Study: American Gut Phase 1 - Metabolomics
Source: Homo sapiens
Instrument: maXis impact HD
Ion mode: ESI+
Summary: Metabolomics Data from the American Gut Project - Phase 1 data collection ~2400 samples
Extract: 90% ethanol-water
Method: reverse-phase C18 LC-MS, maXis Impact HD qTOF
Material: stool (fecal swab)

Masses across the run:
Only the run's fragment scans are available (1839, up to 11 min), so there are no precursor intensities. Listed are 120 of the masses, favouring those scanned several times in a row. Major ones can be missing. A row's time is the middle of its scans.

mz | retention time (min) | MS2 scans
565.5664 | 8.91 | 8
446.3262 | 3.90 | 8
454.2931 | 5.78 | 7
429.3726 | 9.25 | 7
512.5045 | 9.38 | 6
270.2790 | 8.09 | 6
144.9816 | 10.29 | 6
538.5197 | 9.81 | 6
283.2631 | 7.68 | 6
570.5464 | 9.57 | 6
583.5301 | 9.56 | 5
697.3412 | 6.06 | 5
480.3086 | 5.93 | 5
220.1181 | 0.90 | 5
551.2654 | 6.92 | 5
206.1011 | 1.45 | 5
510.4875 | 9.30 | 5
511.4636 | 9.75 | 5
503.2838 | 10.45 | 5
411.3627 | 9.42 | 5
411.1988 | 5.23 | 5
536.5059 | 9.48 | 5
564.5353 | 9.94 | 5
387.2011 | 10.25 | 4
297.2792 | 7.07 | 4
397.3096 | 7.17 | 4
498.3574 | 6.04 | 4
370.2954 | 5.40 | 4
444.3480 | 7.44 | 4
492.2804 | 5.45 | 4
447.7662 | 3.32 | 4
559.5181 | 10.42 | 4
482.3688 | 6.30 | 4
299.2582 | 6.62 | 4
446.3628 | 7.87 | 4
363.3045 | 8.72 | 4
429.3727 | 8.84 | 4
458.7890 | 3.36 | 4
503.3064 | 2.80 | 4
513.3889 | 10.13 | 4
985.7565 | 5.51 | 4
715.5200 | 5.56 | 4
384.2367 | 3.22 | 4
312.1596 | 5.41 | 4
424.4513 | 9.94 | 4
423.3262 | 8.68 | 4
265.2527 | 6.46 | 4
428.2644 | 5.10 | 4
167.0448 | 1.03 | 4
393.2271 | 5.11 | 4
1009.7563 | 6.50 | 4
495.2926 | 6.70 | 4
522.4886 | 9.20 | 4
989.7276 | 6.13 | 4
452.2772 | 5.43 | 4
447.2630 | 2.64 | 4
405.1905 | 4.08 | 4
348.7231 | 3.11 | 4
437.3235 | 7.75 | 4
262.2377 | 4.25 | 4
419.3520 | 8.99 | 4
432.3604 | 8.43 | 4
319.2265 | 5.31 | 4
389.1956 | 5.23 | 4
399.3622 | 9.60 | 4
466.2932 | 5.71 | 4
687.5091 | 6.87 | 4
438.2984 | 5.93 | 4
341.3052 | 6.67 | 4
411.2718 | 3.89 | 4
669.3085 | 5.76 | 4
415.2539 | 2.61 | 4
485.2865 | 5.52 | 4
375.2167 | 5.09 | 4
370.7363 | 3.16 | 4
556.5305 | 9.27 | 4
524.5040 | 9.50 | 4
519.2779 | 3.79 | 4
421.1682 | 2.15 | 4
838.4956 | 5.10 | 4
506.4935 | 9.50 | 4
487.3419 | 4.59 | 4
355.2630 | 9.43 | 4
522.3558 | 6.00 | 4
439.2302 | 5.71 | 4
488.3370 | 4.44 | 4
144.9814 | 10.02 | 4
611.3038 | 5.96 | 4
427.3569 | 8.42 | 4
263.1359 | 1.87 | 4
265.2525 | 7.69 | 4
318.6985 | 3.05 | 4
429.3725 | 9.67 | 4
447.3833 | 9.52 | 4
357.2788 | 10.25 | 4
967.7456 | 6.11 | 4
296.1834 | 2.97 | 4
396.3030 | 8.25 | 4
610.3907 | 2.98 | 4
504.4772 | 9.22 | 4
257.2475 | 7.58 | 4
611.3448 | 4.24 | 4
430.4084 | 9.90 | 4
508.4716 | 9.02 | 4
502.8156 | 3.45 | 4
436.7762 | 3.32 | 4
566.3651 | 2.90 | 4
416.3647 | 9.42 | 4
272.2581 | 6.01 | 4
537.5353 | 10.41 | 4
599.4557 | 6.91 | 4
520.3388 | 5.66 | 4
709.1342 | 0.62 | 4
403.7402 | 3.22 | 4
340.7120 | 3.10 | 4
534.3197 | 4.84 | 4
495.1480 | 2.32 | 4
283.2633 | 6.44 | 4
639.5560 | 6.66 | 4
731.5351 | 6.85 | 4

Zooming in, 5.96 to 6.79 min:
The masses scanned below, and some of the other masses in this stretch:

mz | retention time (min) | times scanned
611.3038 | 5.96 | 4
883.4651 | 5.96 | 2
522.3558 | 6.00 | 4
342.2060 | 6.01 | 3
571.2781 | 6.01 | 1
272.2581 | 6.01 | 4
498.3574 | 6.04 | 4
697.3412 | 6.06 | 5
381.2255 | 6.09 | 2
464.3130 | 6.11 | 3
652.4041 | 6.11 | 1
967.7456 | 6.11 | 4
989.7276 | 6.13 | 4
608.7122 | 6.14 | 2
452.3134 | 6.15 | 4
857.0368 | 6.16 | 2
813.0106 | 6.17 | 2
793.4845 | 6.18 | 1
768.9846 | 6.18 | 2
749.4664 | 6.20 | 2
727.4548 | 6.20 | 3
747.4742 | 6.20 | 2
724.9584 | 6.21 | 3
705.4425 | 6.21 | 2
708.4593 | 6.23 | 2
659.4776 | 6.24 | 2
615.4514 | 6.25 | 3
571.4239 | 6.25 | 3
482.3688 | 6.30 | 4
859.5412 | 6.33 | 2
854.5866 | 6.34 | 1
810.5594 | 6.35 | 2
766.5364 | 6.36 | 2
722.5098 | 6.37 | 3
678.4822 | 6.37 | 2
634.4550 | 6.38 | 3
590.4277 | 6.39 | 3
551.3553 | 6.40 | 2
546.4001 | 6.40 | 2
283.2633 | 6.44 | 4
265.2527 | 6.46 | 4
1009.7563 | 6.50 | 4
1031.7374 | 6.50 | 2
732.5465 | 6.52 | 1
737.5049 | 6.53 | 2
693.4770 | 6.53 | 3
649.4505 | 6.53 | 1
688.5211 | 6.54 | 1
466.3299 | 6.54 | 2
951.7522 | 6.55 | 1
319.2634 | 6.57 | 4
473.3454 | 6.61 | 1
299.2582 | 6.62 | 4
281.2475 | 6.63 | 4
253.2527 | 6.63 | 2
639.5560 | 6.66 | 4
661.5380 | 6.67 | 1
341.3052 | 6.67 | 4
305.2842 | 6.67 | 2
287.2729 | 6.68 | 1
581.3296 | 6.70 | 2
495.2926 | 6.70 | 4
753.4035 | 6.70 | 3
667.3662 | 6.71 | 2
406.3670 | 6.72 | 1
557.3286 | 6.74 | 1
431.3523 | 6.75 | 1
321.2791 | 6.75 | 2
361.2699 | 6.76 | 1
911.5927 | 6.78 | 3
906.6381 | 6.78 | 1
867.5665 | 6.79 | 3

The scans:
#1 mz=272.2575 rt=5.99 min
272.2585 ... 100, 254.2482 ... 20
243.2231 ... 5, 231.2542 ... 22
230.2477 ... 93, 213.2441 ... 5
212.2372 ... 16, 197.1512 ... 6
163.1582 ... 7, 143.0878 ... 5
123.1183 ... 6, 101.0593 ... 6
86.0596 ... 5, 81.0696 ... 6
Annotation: Tentatively N-dodecyl-N-(2-hydroxyethyl)acetamide, CCCCCCCCCCCCN(CCO)C(C)=O or a related isomer (C16H33NO2, [M+H]+). Class: Carboxylic acids and derivatives.
Annotated peaks:
- 81.0696 C6H9+
- 86.0596 C4H8NO+
- 101.0593 C5H9O2+
- 212.2372 C14H30N+
- 230.2477 C14H32NO+
- 254.2482 C16H32NO+
- 272.2585 C16H34NO2+ precursor

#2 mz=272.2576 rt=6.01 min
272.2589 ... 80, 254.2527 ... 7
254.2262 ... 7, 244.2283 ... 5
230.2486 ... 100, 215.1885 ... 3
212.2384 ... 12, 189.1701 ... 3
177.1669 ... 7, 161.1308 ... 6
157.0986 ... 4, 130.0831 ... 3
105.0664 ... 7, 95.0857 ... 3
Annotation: Ion formula C16H34NO2+; adduct and structure open.
Annotated peaks:
- 212.2384 C14H30N+
- 230.2486 C14H32NO+
- 244.2283 C14H30NO2+
- 272.2589 C16H34NO2+ precursor

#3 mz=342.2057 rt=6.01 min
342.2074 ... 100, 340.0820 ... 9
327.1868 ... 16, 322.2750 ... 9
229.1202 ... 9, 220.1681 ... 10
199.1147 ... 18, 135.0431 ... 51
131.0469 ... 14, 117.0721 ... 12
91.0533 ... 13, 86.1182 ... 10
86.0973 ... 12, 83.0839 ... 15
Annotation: Tentative composition C21H28NO3+.

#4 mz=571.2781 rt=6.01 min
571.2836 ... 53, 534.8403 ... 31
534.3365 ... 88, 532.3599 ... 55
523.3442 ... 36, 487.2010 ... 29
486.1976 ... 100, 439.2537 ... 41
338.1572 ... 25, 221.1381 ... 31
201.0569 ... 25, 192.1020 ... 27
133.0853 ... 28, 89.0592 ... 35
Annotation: Ion formula C34H39N2O6+; adduct and structure open. A better scan would help confirm this.

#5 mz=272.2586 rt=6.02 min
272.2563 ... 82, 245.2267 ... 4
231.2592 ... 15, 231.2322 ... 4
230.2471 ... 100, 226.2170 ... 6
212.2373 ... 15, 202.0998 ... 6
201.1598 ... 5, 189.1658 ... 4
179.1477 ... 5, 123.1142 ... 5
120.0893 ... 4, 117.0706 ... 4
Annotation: Likely formula C16H33NO2 ([M+H]+, ion C16H34NO2+).
Annotated peaks:
- 212.2373 C14H30N+
- 226.2170 C14H28NO+
- 230.2471 C14H32NO+
- 231.2322 C14H31O2+
- 272.2563 C16H34NO2+ precursor

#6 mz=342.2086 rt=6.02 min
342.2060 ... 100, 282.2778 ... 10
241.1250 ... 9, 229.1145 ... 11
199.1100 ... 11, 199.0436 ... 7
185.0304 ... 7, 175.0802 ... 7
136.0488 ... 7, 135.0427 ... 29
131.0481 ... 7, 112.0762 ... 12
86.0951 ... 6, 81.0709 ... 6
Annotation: Tentative composition C21H28NO3+. A better scan would help confirm this.

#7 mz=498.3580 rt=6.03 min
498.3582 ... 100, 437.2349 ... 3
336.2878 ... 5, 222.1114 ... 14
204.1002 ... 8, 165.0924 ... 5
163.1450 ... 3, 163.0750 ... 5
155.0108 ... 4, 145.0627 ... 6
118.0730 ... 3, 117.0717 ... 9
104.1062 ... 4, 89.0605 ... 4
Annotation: Small ions: 104.1062 C5H14NO+, 89.0605 C4H9O2+.

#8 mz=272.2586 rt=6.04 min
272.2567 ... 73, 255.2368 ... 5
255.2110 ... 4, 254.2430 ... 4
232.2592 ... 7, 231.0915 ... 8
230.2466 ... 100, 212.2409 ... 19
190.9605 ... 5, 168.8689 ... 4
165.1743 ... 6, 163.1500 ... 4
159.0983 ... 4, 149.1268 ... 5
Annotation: Likely formula C16H33NO2 ([M+H]+, ion C16H34NO2+). A better scan would help confirm this.
Annotated peaks:
- 230.2466 C14H32NO+
- 272.2567 C16H34NO2+ precursor

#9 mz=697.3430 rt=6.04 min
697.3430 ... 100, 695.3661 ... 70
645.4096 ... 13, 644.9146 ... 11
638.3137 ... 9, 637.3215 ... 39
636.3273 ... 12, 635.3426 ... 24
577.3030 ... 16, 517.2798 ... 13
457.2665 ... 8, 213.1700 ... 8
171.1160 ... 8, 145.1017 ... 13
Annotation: Tentative composition C33H54NaO14+. A better scan would help confirm this.

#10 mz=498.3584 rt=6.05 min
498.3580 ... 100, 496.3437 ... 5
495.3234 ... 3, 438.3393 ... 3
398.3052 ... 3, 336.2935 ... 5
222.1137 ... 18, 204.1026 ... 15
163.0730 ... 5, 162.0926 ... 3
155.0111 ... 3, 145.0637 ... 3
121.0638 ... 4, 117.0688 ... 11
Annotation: Unknown.

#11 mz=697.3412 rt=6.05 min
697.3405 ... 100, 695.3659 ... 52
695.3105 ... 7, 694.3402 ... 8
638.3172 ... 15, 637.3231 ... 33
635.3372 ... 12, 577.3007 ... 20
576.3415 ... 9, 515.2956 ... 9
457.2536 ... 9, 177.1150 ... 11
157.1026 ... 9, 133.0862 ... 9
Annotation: Tentative composition C33H54NaO14+. A better scan would help confirm this.
Annotated peaks:
- 133.0862 C6H13O3+
- 457.2536 C25H38NaO6+
- 515.2956 C28H44NaO7+
- 635.3372 C32H52NaO11+
- 637.3231 C33H49O12+
- 697.3405 C33H54NaO14+ precursor

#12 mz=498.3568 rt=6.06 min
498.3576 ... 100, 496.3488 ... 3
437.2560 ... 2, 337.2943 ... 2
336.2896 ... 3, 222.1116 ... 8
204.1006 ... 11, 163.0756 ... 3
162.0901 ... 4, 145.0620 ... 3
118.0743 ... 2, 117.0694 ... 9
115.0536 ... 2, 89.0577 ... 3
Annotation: Small ions: 117.0694 C9H9+, 115.0536 C9H7+.

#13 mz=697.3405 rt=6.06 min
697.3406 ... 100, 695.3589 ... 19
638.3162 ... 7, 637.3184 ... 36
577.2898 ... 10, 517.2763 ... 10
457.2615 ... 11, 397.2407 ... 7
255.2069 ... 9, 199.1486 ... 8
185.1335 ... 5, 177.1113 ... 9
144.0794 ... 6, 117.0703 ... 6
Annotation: Tentative composition C33H54NaO14+. A better scan would help confirm this.
Annotated peaks:
- 117.0703 C9H9+
- 177.1113 C8H17O4+
- 199.1486 C15H19+
- 397.2407 C18H37O9+
- 457.2615 C20H41O11+
- 517.2763 C27H42NaO8+
- 637.3184 C31H50NaO12+
- 697.3406 C33H54NaO14+ precursor

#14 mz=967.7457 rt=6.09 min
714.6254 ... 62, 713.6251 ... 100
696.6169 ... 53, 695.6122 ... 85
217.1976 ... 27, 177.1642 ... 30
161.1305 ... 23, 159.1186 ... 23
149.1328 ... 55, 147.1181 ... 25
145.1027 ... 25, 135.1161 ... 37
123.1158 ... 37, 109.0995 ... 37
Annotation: Tentative composition C56H103O12+.

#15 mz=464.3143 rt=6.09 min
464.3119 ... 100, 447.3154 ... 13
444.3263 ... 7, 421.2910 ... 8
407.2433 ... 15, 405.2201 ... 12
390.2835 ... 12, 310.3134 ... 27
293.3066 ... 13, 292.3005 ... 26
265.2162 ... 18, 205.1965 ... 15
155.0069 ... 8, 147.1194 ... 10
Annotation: Ion formula C23H47NO6P+; adduct and structure open. A better scan would help confirm this.

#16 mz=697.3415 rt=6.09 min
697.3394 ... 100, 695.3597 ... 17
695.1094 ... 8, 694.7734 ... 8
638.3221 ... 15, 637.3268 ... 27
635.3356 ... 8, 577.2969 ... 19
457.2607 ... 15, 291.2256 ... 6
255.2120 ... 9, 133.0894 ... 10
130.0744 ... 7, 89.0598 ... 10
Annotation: Tentative composition C33H54NaO14+. A better scan would help confirm this.

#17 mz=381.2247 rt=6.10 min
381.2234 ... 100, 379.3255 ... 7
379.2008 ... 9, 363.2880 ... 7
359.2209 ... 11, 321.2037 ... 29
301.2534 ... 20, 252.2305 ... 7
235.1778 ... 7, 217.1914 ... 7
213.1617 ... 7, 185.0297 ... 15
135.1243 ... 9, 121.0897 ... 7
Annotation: Tentative composition C19H34NaO6+. A better scan would help confirm this.

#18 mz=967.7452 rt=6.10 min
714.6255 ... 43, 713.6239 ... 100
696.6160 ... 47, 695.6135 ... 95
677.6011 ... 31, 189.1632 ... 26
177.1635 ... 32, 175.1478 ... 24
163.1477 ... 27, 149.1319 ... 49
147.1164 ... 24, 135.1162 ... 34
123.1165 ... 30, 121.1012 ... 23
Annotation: Tentative composition C56H103O12+.
Annotated peaks:
- 121.1012 C9H13+
- 123.1165 C9H15+
- 135.1162 C10H15+
- 147.1164 C11H15+
- 149.1319 C11H17+
- 163.1477 C12H19+
- 175.1478 C13H19+
- 177.1635 C13H21+
- 189.1632 C14H21+
- 695.6135 C43H83O6+

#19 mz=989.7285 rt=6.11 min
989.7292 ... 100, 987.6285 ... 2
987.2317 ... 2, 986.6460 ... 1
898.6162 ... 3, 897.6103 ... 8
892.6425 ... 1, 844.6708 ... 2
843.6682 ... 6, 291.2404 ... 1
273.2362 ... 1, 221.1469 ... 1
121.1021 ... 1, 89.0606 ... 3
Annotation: Losses from the precursor: C6H10O4 to 843.6682. Small ions: 121.1021 C9H13+, 89.0606 C4H9O2+.

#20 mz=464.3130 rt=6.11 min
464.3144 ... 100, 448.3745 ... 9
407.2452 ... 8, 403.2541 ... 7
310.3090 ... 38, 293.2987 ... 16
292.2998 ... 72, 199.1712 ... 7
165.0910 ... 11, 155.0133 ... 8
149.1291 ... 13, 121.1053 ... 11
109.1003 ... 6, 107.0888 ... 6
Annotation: Probably LPE O-18:2, C23H46NO6P, as [M+H]+.
Annotated peaks:
- 109.1003 C8H13+
- 165.0910 C10H13O2+
- 292.2998 C20H38N+
- 310.3090 C20H40NO+
- 464.3144 C23H47NO6P+ precursor

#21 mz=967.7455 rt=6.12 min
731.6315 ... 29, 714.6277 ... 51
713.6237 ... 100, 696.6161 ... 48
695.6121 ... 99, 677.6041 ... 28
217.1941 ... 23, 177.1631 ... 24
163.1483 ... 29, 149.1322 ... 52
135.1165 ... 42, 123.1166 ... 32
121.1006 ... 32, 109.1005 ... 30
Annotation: Tentative composition C56H103O12+.
Annotated peaks:
- 109.1005 C8H13+
- 121.1006 C9H13+
- 123.1166 C9H15+
- 135.1165 C10H15+
- 149.1322 C11H17+
- 163.1483 C12H19+
- 177.1631 C13H21+
- 217.1941 C16H25+
- 677.6041 C43H81O5+

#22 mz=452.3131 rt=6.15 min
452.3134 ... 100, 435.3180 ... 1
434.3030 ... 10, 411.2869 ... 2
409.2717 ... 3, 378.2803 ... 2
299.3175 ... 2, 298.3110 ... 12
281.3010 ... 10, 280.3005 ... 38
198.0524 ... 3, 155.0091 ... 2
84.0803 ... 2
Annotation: Tentatively the lipid LPE O-17:1 (C22H46NO6P, [M+H]+).
Annotated peaks:
- 84.0803 C5H10N+
- 198.0524 C5H13NO5P+
- 280.3005 C19H38N+
- 298.3110 C19H40NO+
- 409.2717 C20H42O6P+
- 411.2869 C20H44O6P+
- 434.3030 C22H45NO5P+
- 452.3134 C22H47NO6P+ precursor

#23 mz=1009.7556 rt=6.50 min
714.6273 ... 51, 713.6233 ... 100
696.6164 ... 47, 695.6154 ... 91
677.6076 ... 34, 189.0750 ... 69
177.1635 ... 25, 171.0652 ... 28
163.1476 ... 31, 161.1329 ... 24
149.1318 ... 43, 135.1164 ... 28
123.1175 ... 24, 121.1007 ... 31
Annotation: Small ions: 163.1476 C12H19+, 161.1329 C12H17+, 149.1318 C11H17+, 135.1164 C10H15+, 123.1175 C9H15+, 121.1007 C9H13+.

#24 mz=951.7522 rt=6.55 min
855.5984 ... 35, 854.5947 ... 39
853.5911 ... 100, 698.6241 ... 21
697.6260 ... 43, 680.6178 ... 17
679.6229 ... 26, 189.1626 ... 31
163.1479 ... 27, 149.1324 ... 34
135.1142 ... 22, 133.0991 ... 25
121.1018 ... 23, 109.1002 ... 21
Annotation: Small ions: 163.1479 C12H19+, 149.1324 C11H17+, 121.1018 C9H13+.

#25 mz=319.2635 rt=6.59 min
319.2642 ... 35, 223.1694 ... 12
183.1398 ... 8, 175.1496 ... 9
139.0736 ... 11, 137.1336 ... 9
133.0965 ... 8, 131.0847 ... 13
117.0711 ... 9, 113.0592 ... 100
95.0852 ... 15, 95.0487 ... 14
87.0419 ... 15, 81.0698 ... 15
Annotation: Ion formula C21H35O2+; adduct and structure open.
Annotated peaks:
- 81.0698 C6H9+
- 95.0487 C6H7O+
- 95.0852 C7H11+
- 113.0592 C6H9O2+
- 131.0847 C10H11+
- 223.1694 C14H23O2+
- 319.2642 C21H35O2+ precursor

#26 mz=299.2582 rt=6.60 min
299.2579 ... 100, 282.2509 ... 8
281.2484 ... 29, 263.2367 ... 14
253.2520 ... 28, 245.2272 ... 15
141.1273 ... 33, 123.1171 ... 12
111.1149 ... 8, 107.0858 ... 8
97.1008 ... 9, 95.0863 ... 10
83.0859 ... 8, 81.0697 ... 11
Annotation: Ion formula C18H35O3+; adduct and structure open. Class: Fatty Acyls.
Annotated peaks:
- 81.0697 C6H9+
- 83.0859 C6H11+
- 95.0863 C7H11+
- 97.1008 C7H13+
- 107.0858 C8H11+
- 123.1171 C9H15+
- 141.1273 C9H17O+
- 245.2272 C18H29+
- 253.2520 C17H33O+
- 263.2367 C18H31O+
- 281.2484 C18H33O2+
- 299.2579 C18H35O3+ precursor

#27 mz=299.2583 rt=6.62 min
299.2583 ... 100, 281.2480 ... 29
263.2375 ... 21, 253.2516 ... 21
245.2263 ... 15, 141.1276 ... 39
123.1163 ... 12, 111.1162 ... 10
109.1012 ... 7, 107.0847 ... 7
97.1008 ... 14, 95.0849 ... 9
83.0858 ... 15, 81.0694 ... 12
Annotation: Ion formula C18H35O3+; adduct and structure open. Class: Fatty Acyls.
Annotated peaks:
- 81.0694 C6H9+
- 83.0858 C6H11+
- 95.0849 C7H11+
- 97.1008 C7H13+
- 107.0847 C8H11+
- 109.1012 C8H13+
- 111.1162 C8H15+
- 123.1163 C9H15+
- 141.1276 C9H17O+
- 245.2263 C18H29+
- 253.2516 C17H33O+
- 263.2375 C18H31O+
- 281.2480 C18H33O2+
- 299.2583 C18H35O3+ precursor

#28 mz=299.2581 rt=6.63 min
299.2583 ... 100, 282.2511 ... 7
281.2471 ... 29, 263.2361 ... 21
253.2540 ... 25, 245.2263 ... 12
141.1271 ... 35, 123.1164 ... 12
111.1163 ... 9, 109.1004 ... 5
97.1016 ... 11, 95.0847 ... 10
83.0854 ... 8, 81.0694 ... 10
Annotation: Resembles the [M+H]+ spectrum of FA 18:2;O (m/z 297.2424); the precursor differs by +H2. Ion C18H35O3+, neutral C18H34O3. The formula is firmer than the structure.
Annotated peaks:
- 81.0694 C6H9+
- 83.0854 C6H11+
- 95.0847 C7H11+
- 97.1016 C7H13+
- 109.1004 C8H13+
- 111.1163 C8H15+
- 123.1164 C9H15+
- 141.1271 C9H17O+
- 245.2263 C18H29+
- 253.2540 C17H33O+
- 263.2361 C18H31O+
- 281.2471 C18H33O2+
- 299.2583 C18H35O3+ precursor

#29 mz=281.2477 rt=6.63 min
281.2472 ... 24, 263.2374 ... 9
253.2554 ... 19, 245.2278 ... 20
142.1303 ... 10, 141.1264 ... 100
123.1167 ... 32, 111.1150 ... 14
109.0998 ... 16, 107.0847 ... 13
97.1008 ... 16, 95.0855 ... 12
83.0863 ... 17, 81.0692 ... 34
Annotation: Comes out with scan 28, and together they fit one molecule, C18H34O3, as [M+H]+ there and [M+H-H2O]+ here. The ion is then C18H33O2+.
Annotated peaks:
- 81.0692 C6H9+
- 83.0863 C6H11+
- 95.0855 C7H11+
- 97.1008 C7H13+
- 107.0847 C8H11+
- 123.1167 C9H15+
- 141.1264 C9H17O+
- 263.2374 C18H31O+
- 281.2472 C18H33O2+ precursor

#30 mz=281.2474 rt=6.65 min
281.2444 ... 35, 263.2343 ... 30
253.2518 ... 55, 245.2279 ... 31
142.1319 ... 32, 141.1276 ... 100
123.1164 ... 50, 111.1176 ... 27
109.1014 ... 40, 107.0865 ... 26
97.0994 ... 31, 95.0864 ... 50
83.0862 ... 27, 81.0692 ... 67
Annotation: Appears at about the same time as scan 28, and together they fit one molecule, C18H34O3, as [M+H]+ there and [M+H-H2O]+ here. So this ion is probably C18H33O2+.
Annotated peaks:
- 81.0692 C6H9+
- 83.0862 C6H11+
- 95.0864 C7H11+
- 109.1014 C8H13+
- 111.1176 C8H15+
- 123.1164 C9H15+
- 141.1276 C9H17O+
- 253.2518 C17H33O+
- 281.2444 C18H33O2+ precursor

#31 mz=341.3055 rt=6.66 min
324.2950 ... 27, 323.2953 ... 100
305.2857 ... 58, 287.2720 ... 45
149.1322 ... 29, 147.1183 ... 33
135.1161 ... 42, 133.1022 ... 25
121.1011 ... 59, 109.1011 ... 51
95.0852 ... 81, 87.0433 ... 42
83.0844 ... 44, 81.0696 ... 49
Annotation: Ion formula C21H41O3+; adduct and structure open.
Annotated peaks:
- 81.0696 C6H9+
- 87.0433 C4H7O2+
- 95.0852 C7H11+
- 109.1011 C8H13+
- 121.1011 C9H13+
- 135.1161 C10H15+
- 149.1322 C11H17+
- 287.2720 C21H35+
- 323.2953 C21H39O2+

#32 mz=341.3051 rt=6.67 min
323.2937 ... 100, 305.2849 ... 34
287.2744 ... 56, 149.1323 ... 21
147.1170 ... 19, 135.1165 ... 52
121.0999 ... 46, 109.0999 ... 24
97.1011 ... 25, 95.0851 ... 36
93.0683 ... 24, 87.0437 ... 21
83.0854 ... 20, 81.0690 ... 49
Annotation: Likely formula C21H40O3 ([M+H]+, ion C21H41O3+).
Annotated peaks:
- 81.0690 C6H9+
- 83.0854 C6H11+
- 87.0437 C4H7O2+
- 95.0851 C7H11+
- 97.1011 C7H13+
- 135.1165 C10H15+
- 147.1170 C11H15+
- 149.1323 C11H17+
- 287.2744 C21H35+
- 305.2849 C21H37O+
- 323.2937 C21H39O2+
Possible structures for C21H40O3 [M+H]+ (probability):
- henicosa-12,15-diene-1,2,4-triol, CCCCCC=CCC=CCCCCCCCC(O)CC(O)CO (0.27)
- henicosa-12,15-diene-1,2,3-triol, CCCCCC=CCC=CCCCCCCCCC(O)C(O)CO (0.05)
- other (0.68)

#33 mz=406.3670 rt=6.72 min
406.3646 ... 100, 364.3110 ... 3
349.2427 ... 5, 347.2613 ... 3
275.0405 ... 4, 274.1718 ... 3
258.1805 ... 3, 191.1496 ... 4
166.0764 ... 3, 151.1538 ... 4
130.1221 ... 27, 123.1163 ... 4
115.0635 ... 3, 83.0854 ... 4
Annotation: Tentative formulas, best first: C26H48NO2+, score 0.24. Small ions: 123.1163 C9H15+, 83.0854 C6H11+.

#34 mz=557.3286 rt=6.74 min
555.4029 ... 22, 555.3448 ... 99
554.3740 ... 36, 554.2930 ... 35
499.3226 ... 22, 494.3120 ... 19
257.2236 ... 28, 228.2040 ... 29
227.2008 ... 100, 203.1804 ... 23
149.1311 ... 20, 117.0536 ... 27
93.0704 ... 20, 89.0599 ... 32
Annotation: Small ions: 117.0536 C5H9O3+, 93.0704 C7H9+, 89.0599 C4H9O2+.

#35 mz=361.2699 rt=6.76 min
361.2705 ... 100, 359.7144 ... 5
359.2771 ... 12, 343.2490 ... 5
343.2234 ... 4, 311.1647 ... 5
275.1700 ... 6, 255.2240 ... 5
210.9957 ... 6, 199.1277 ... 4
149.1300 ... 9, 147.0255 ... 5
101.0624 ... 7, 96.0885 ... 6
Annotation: Tentative composition C21H38NaO3+. This ion alone may not settle the call.

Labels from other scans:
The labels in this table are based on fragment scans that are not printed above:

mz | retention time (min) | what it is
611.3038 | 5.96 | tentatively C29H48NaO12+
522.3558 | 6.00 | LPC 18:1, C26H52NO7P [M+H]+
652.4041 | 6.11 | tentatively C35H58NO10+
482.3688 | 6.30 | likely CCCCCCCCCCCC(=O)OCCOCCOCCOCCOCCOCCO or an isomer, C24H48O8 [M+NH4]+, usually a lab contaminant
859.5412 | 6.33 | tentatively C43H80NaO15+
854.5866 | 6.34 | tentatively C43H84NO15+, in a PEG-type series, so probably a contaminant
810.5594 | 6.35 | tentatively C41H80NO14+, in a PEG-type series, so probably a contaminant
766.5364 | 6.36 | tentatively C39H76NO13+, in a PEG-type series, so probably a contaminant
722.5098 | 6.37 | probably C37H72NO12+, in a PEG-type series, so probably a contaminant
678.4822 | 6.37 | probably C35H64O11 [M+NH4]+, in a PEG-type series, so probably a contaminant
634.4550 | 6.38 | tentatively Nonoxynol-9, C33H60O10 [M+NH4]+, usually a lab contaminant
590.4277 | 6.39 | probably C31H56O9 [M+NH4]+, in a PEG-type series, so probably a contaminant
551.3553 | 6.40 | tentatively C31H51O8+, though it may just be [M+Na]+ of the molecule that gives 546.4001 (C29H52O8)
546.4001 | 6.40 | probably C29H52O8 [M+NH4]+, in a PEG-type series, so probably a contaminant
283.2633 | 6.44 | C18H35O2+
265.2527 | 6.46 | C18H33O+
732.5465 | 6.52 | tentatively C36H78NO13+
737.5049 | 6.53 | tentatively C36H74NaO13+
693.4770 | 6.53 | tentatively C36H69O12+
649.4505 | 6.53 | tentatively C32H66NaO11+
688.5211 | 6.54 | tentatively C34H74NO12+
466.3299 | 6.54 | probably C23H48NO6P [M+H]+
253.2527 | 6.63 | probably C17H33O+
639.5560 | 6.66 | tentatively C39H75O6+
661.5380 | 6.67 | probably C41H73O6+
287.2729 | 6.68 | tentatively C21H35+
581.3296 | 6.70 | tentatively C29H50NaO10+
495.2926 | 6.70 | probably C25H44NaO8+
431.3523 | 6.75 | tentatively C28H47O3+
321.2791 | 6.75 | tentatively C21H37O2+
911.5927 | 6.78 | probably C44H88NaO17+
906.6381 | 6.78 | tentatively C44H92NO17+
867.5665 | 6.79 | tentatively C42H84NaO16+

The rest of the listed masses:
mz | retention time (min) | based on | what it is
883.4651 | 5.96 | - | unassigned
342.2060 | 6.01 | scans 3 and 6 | tentatively C21H28NO3+
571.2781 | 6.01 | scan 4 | probably C34H39N2O6+
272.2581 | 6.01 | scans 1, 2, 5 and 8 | tentatively N-dodecyl-N-(2-hydroxyethyl)acetamide or an isomer, C16H33NO2 [M+H]+, usually a lab contaminant
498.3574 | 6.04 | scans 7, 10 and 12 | unassigned
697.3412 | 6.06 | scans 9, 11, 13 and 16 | tentatively C33H54NaO14+
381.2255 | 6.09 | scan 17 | tentatively C19H34NaO6+
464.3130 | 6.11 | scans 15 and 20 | likely LPE O-18:2, C23H46NO6P [M+H]+
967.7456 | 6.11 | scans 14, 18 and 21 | tentatively C56H103O12+
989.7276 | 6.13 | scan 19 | unassigned
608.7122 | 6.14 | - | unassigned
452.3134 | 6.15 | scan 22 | tentatively LPE O-17:1, C22H46NO6P [M+H]+
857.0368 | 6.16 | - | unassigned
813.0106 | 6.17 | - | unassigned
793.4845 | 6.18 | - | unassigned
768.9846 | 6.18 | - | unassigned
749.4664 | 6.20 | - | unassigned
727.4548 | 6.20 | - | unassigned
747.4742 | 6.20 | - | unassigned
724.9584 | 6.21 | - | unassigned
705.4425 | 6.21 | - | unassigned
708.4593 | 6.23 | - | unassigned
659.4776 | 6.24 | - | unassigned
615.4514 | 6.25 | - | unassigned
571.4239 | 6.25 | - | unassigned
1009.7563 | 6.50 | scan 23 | unassigned
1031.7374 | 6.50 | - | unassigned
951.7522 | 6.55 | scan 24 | unassigned
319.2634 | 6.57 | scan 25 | C21H35O2+
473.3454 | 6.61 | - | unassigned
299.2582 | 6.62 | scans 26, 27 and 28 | probably C18H34O3 [M+H]+
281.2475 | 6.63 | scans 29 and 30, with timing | probably [M+H-H2O]+ of the molecule that gives 299.2582 (C18H34O3)
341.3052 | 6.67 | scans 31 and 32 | probably C21H40O3 [M+H]+
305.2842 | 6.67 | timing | probably [M+H-2H2O]+ of the molecule that gives 341.3052 (C21H40O3)
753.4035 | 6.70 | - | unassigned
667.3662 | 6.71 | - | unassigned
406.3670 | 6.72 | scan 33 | unassigned
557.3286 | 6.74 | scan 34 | unassigned
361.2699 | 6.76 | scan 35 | tentatively C21H38NaO3+

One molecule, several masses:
- At 6.62 min, 2 masses probably come from one molecule, C18H34O3: 299.2582 [M+H]+ and 281.2475 [M+H-H2O]+.
- At 6.67 min, 2 masses probably come from one molecule, C21H40O3: 341.3052 [M+H]+ and 305.2842 [M+H-2H2O]+.